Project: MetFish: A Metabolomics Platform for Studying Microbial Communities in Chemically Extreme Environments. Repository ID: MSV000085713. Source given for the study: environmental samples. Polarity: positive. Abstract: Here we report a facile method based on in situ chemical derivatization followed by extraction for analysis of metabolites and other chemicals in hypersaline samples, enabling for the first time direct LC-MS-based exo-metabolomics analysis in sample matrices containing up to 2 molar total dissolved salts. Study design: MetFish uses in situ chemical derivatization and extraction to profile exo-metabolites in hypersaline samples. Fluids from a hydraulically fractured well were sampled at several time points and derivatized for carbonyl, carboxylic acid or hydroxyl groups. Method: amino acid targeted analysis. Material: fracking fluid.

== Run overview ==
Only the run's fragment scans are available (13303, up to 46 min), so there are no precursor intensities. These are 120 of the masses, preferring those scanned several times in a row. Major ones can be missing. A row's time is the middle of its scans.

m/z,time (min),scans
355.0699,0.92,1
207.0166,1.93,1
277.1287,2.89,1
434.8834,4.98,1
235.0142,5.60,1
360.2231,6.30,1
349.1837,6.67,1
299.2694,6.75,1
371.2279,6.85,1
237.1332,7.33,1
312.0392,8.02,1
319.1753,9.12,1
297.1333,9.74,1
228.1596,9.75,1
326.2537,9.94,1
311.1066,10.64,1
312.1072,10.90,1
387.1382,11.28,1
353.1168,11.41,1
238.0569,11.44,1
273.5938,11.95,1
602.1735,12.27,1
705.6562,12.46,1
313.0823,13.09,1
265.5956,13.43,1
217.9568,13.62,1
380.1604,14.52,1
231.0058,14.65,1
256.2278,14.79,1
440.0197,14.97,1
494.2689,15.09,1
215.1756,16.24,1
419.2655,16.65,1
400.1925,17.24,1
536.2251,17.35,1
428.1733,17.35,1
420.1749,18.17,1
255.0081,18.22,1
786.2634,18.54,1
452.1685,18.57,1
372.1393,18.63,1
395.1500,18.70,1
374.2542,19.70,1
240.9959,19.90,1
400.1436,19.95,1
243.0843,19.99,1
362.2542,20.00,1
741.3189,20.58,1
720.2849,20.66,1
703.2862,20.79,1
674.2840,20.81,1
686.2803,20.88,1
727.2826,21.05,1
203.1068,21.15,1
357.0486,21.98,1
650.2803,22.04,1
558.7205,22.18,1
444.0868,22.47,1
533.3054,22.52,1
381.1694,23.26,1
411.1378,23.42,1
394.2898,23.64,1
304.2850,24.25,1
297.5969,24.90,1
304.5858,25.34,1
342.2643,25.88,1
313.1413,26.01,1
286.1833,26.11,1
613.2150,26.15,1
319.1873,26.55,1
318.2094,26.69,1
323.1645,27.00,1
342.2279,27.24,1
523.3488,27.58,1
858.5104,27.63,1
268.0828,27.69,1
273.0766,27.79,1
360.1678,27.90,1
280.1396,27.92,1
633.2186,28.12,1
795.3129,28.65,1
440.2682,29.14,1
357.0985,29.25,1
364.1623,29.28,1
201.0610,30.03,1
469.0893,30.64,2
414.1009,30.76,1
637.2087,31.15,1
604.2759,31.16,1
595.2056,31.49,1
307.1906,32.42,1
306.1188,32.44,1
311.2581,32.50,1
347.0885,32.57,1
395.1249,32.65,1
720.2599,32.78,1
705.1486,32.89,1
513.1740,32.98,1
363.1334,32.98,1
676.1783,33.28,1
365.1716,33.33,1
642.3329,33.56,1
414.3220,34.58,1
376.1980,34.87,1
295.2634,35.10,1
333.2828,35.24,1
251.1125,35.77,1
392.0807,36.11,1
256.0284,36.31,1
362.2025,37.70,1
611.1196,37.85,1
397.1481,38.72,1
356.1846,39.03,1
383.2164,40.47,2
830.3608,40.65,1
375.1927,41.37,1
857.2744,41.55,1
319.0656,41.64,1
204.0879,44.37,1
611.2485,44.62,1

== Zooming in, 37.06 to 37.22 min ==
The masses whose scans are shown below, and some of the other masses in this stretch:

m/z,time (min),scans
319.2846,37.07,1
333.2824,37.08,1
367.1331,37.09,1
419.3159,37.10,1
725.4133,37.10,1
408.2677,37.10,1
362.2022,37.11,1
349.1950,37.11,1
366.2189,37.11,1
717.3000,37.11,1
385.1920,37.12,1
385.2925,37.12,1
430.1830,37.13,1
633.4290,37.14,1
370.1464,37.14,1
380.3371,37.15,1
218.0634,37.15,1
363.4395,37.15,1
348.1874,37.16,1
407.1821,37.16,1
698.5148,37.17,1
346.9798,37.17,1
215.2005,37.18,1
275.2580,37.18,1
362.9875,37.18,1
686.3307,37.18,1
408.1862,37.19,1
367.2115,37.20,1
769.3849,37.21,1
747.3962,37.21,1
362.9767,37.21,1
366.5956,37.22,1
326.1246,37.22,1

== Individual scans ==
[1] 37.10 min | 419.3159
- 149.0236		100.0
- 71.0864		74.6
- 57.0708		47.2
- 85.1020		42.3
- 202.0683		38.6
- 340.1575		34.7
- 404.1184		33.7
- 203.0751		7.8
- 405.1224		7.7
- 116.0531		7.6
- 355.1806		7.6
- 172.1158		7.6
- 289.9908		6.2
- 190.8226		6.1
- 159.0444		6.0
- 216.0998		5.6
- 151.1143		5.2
Tentative composition C26H43O4+. This spectrum alone may not be enough to confirm it. Confidence 0.65.
Fragment ions: 159.0444 C10H7O2+; 149.0236 C8H5O3+; 85.1020 C6H13+; 71.0864 C5H11+; 57.0708 C4H9+

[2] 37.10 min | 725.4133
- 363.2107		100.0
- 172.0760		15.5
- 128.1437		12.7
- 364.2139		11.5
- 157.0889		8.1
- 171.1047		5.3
Tentative composition C40H61N4O4S2+. Confidence 0.64.
Fragment ions: 363.2107 C20H31N2O2S+; 172.0760 C11H10NO+; 128.1437 C8H18N+

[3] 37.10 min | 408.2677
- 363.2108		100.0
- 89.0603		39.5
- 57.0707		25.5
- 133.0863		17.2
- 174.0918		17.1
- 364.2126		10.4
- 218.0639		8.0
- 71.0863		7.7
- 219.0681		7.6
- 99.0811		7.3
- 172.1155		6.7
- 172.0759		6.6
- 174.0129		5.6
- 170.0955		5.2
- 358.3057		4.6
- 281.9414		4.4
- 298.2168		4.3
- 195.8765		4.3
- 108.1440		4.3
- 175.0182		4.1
Mass differences fit C2H7N to 363.2108. By mass alone: 99.0811 C6H11O+, 89.0603 C4H9O2+, 71.0863 C5H11+, 57.0707 C4H9+. Commonly read as 89.0603 (polyethylene glycol unit), though other structures fit.

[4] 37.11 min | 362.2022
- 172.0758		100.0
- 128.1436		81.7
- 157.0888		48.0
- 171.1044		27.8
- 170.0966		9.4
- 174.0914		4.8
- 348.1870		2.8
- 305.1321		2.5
By mass alone: 128.1436 C8H18N+.

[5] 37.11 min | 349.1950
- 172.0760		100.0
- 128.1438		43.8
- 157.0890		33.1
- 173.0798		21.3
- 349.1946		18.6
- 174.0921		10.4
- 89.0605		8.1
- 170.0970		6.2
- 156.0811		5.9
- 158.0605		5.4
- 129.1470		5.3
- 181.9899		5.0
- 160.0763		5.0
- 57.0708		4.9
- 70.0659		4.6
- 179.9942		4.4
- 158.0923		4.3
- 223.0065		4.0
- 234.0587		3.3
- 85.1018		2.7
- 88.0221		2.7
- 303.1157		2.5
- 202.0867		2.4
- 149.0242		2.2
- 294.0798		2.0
Tentative composition C19H29N2O2S+. Confidence 0.53.
Fragment ions: 349.1946 C19H29N2O2S+ precursor; 172.0760 C11H10NO+; 160.0763 C10H10NO+; 158.0605 C10H8NO+; 157.0890 C11H11N+•; 156.0811 C11H10N+; 128.1438 C8H18N+; 70.0659 C4H8N+; 57.0708 C4H9+
Structure candidates for C19H28N2O2S [M+H]+, most likely first: CCCCC(CC)NSc1cc(-c2c(C)noc2C)ccc1OC (10%); other (90%)

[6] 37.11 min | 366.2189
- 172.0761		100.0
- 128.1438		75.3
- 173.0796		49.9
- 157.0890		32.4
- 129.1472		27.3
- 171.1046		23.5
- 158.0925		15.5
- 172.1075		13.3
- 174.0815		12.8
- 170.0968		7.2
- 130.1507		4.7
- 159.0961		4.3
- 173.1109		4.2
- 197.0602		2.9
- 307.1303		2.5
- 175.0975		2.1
By mass alone: 128.1438 C8H18N+.

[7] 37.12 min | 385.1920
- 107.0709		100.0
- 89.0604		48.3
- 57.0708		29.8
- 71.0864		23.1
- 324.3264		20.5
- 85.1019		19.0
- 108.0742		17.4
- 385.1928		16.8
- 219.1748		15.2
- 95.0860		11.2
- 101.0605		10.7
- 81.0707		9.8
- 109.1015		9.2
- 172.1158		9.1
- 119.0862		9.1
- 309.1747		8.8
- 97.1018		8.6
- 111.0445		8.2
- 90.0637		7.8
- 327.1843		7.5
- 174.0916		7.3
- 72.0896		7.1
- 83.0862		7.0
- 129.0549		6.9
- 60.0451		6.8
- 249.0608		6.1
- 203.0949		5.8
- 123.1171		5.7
Ion C20H30N2NaO2S+, likely [M+Na]+ of C20H30N2O2S; structure open. This ion alone may not settle the call. Confidence 0.75.
Fragment ions: 385.1928 C20H30N2NaO2S+ precursor; 219.1748 C15H23O+; 172.1158 C9H18NS+; 123.1171 C9H15+; 119.0862 C9H11+; 111.0445 C6H7O2+; 109.1015 C8H13+; 101.0605 C5H9O2+; 97.1018 C7H13+; 95.0860 C7H11+; 85.1019 C6H13+; 83.0862 C6H11+; 81.0707 C6H9+; 71.0864 C5H11+; 60.0451 C2H6NO+; 57.0708 C4H9+

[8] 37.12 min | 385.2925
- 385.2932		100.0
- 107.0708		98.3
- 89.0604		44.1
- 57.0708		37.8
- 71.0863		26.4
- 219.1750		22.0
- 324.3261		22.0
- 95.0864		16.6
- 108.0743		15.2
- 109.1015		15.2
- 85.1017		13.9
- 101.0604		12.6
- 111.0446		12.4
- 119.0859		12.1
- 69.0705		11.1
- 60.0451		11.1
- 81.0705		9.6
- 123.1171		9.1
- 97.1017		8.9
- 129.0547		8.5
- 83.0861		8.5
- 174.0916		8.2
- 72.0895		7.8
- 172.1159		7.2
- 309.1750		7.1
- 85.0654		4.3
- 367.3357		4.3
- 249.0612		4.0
[M+Na]+ of C20H42O5; a weak lead is 3,6,9,12-Tetraoxatetracosan-1-ol, CCCCCCCCCCCCOCCOCCOCCOCCO or something close to it. This ion alone may not settle the call. Confidence 0.67.
Fragment ions: 385.2932 C20H42NaO5+ precursor; 129.0547 C6H9O3+; 123.1171 C9H15+; 119.0859 C9H11+; 111.0446 C6H7O2+; 109.1015 C8H13+; 107.0708 C4H11O3+; 101.0604 C5H9O2+; 97.1017 C7H13+; 95.0864 C7H11+; 85.1017 C6H13+; 85.0654 C5H9O+; 83.0861 C6H11+; 81.0705 C6H9+; 71.0863 C5H11+; 69.0705 C5H9+; 57.0708 C4H9+

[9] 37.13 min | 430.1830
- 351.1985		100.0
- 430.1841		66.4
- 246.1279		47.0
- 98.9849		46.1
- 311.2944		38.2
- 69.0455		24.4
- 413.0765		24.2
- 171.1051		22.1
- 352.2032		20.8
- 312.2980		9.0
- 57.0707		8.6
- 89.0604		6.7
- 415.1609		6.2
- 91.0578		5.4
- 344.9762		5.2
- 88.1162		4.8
By mass alone: 89.0604 C4H9O2+, 69.0455 C3H5N2+, 57.0707 C4H9+.

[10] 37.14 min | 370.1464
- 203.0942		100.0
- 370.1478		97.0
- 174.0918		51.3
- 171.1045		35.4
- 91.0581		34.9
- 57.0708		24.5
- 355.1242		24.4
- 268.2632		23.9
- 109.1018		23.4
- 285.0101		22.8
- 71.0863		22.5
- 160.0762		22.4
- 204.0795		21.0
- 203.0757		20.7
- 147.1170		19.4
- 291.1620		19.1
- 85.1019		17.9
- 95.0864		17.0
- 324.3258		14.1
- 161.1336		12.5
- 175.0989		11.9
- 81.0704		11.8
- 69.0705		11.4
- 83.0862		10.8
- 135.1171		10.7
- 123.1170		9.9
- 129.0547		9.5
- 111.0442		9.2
By mass alone: 161.1336 C12H17+, 147.1170 C11H15+, 135.1171 C10H15+, 123.1170 C9H15+, 109.1018 C8H13+, 95.0864 C7H11+, 85.1019 C6H13+, 83.0862 C6H11+, 81.0704 C6H9+, 71.0863 C5H11+, 69.0705 C5H9+, 57.0708 C4H9+.

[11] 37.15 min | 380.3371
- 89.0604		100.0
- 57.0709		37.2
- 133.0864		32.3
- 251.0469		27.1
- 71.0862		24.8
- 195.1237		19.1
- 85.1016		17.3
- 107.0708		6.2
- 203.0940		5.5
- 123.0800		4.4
Appears at about the same time as scan 8, and the two masses fit one molecule, C20H42O5, as [M+Na]+ there and [M+NH4]+ here. 3,6,9,12-Tetraoxatetracosan-1-ol, CCCCCCCCCCCCOCCOCCOCCOCCO or a close isomer (C20H42O5, [M+NH4]+). Confidence 0.97. Likely class: Organooxygen compounds.
Fragment ions: 195.1237 C8H19O5+; 107.0708 C4H11O3+; 85.1016 C6H13+; 71.0862 C5H11+; 57.0709 C4H9+
Structure candidates for C20H42O5 [M+NH4]+, most likely first: 3,6,9,12-Tetraoxatetracosan-1-ol, CCCCCCCCCCCCOCCOCCOCCOCCO (40%); 2-[2-[2-[2-(5-methylundecoxy)ethoxy]ethoxy]ethoxy]ethanol, CCCCCCC(C)CCCCOCCOCCOCCOCCO (5%); other (55%)

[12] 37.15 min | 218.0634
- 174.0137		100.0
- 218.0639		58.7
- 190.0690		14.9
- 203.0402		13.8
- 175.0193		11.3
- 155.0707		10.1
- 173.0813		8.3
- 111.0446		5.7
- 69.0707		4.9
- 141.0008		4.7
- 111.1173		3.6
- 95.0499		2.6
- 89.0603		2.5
Mass differences fit CO to 190.0690. Formula candidates: C12H12NOS+, score 0.78. The first would be C12H11NOS as [M+H]+.

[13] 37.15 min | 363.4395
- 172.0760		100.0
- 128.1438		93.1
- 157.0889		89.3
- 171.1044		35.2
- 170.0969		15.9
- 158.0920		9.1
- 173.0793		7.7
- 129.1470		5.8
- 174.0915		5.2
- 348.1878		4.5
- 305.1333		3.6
By mass alone: 128.1438 C8H18N+.

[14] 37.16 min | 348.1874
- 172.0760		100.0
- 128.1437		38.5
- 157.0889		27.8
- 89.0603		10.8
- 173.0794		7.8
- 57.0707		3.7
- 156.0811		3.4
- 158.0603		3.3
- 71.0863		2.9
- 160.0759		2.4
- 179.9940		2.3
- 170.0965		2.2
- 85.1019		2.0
By mass alone: 128.1437 C8H18N+, 89.0603 C4H9O2+.

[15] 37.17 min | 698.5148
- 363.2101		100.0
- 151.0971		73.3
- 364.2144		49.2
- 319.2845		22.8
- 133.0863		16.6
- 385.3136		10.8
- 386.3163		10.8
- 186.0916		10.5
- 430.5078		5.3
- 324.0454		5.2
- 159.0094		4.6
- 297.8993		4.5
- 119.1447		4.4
Formula candidates: C39H73NO7P+, score 0.32.

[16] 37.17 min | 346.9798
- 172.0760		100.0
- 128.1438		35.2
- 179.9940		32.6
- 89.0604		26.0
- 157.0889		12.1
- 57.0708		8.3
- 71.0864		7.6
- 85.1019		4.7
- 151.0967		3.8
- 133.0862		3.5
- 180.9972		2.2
By mass alone: 128.1438 C8H18N+, 89.0604 C4H9O2+, 71.0864 C5H11+, 57.0708 C4H9+. Commonly read as 89.0604 (polyethylene glycol unit), though other structures fit.

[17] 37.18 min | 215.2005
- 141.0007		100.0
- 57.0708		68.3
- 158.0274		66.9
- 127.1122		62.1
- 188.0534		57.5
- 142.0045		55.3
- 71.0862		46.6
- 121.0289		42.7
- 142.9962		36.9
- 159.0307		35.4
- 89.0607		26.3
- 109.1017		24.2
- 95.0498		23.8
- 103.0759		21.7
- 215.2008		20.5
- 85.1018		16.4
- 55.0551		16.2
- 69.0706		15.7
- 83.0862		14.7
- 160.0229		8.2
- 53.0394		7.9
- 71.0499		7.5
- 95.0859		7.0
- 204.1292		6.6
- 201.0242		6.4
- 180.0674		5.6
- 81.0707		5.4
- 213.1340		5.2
Ion C13H27O2+, likely [M+H]+ of C13H26O2; structure open.

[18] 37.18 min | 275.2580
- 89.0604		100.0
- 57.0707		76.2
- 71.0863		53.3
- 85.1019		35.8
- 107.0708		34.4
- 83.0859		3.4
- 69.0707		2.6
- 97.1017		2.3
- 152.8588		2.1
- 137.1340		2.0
[M+H]+ of C16H34O3; a weak lead is 2-(2-dodecoxyethoxy)ethanol, CCCCCCCCCCCCOCCOCCO or something close to it. Confidence 0.51.
Fragment ions: 107.0708 C4H11O3+; 85.1019 C6H13+; 71.0863 C5H11+; 57.0707 C4H9+
Structure candidates for C16H34O3 [M+H]+, most likely first: 2-(2-dodecoxyethoxy)ethanol, CCCCCCCCCCCCOCCOCCO (45%); other (55%)

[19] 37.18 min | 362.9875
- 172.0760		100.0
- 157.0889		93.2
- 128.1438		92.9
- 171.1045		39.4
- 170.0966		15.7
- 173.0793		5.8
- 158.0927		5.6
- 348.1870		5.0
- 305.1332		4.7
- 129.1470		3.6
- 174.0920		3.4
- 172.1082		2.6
By mass alone: 128.1438 C8H18N+.

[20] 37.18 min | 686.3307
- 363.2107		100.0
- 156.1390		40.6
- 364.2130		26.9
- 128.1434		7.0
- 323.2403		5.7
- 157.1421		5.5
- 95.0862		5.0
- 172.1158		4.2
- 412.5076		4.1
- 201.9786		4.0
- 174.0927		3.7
By mass alone: 156.1390 C9H18NO+, 128.1434 C8H18N+, 95.0862 C7H11+.

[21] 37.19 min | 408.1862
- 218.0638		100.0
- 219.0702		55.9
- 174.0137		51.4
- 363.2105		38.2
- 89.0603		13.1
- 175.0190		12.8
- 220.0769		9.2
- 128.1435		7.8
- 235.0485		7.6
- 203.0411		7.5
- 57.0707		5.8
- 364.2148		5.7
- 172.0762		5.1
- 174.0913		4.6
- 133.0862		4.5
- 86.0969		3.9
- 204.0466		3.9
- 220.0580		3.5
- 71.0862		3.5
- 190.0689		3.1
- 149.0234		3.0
By mass alone: 128.1435 C8H18N+, 89.0603 C4H9O2+, 57.0707 C4H9+.

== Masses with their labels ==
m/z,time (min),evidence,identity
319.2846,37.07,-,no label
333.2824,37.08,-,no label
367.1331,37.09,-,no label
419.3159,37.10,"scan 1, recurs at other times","tentatively C26H43O4+ (perhaps background, or a peak's tail)"
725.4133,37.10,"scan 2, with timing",probably [2M+H]+ of the molecule that gives 385.1920 (C20H30N2O2S)
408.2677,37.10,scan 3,no label
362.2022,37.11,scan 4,no label
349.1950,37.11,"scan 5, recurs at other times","tentatively C19H29N2O2S+ (perhaps background, or a peak's tail)"
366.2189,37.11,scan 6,no label
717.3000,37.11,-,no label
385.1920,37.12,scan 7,probably C20H30N2O2S [M+Na]+
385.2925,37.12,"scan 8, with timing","probably [M+Na]+ of the molecule that gives 380.3371 (3,6,9,12-Tetraoxatetracosan-1-ol or an isomer), usually a lab contaminant"
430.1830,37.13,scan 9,no label
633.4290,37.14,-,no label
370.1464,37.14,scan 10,no label
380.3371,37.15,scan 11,"3,6,9,12-Tetraoxatetracosan-1-ol or an isomer, C20H42O5 [M+NH4]+, usually a lab contaminant"
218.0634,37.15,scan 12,no label
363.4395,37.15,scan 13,no label
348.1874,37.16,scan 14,no label
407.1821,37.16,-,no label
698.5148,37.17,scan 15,no label
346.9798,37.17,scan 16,no label
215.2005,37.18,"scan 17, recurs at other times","probably C13H26O2 [M+H]+ (perhaps background, or a peak's tail)"
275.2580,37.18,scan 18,"tentatively 2-(2-dodecoxyethoxy)ethanol or an isomer, C16H34O3 [M+H]+, usually a lab contaminant"
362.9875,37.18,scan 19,no label
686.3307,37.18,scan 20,no label
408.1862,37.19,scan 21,no label
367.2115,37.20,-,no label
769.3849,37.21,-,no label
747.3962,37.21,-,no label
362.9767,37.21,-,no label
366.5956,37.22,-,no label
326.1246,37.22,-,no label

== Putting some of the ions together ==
- At 37.12 min, 2 masses probably come from one molecule, C20H30N2O2S: 385.1920 [M+Na]+ and 725.4133 [2M+H]+.
- At 37.15 min, 2 masses probably come from one molecule, 3,6,9,12-Tetraoxatetracosan-1-ol or an isomer (C20H42O5), usually a lab contaminant: 380.3371 [M+NH4]+ and 385.2925 [M+Na]+.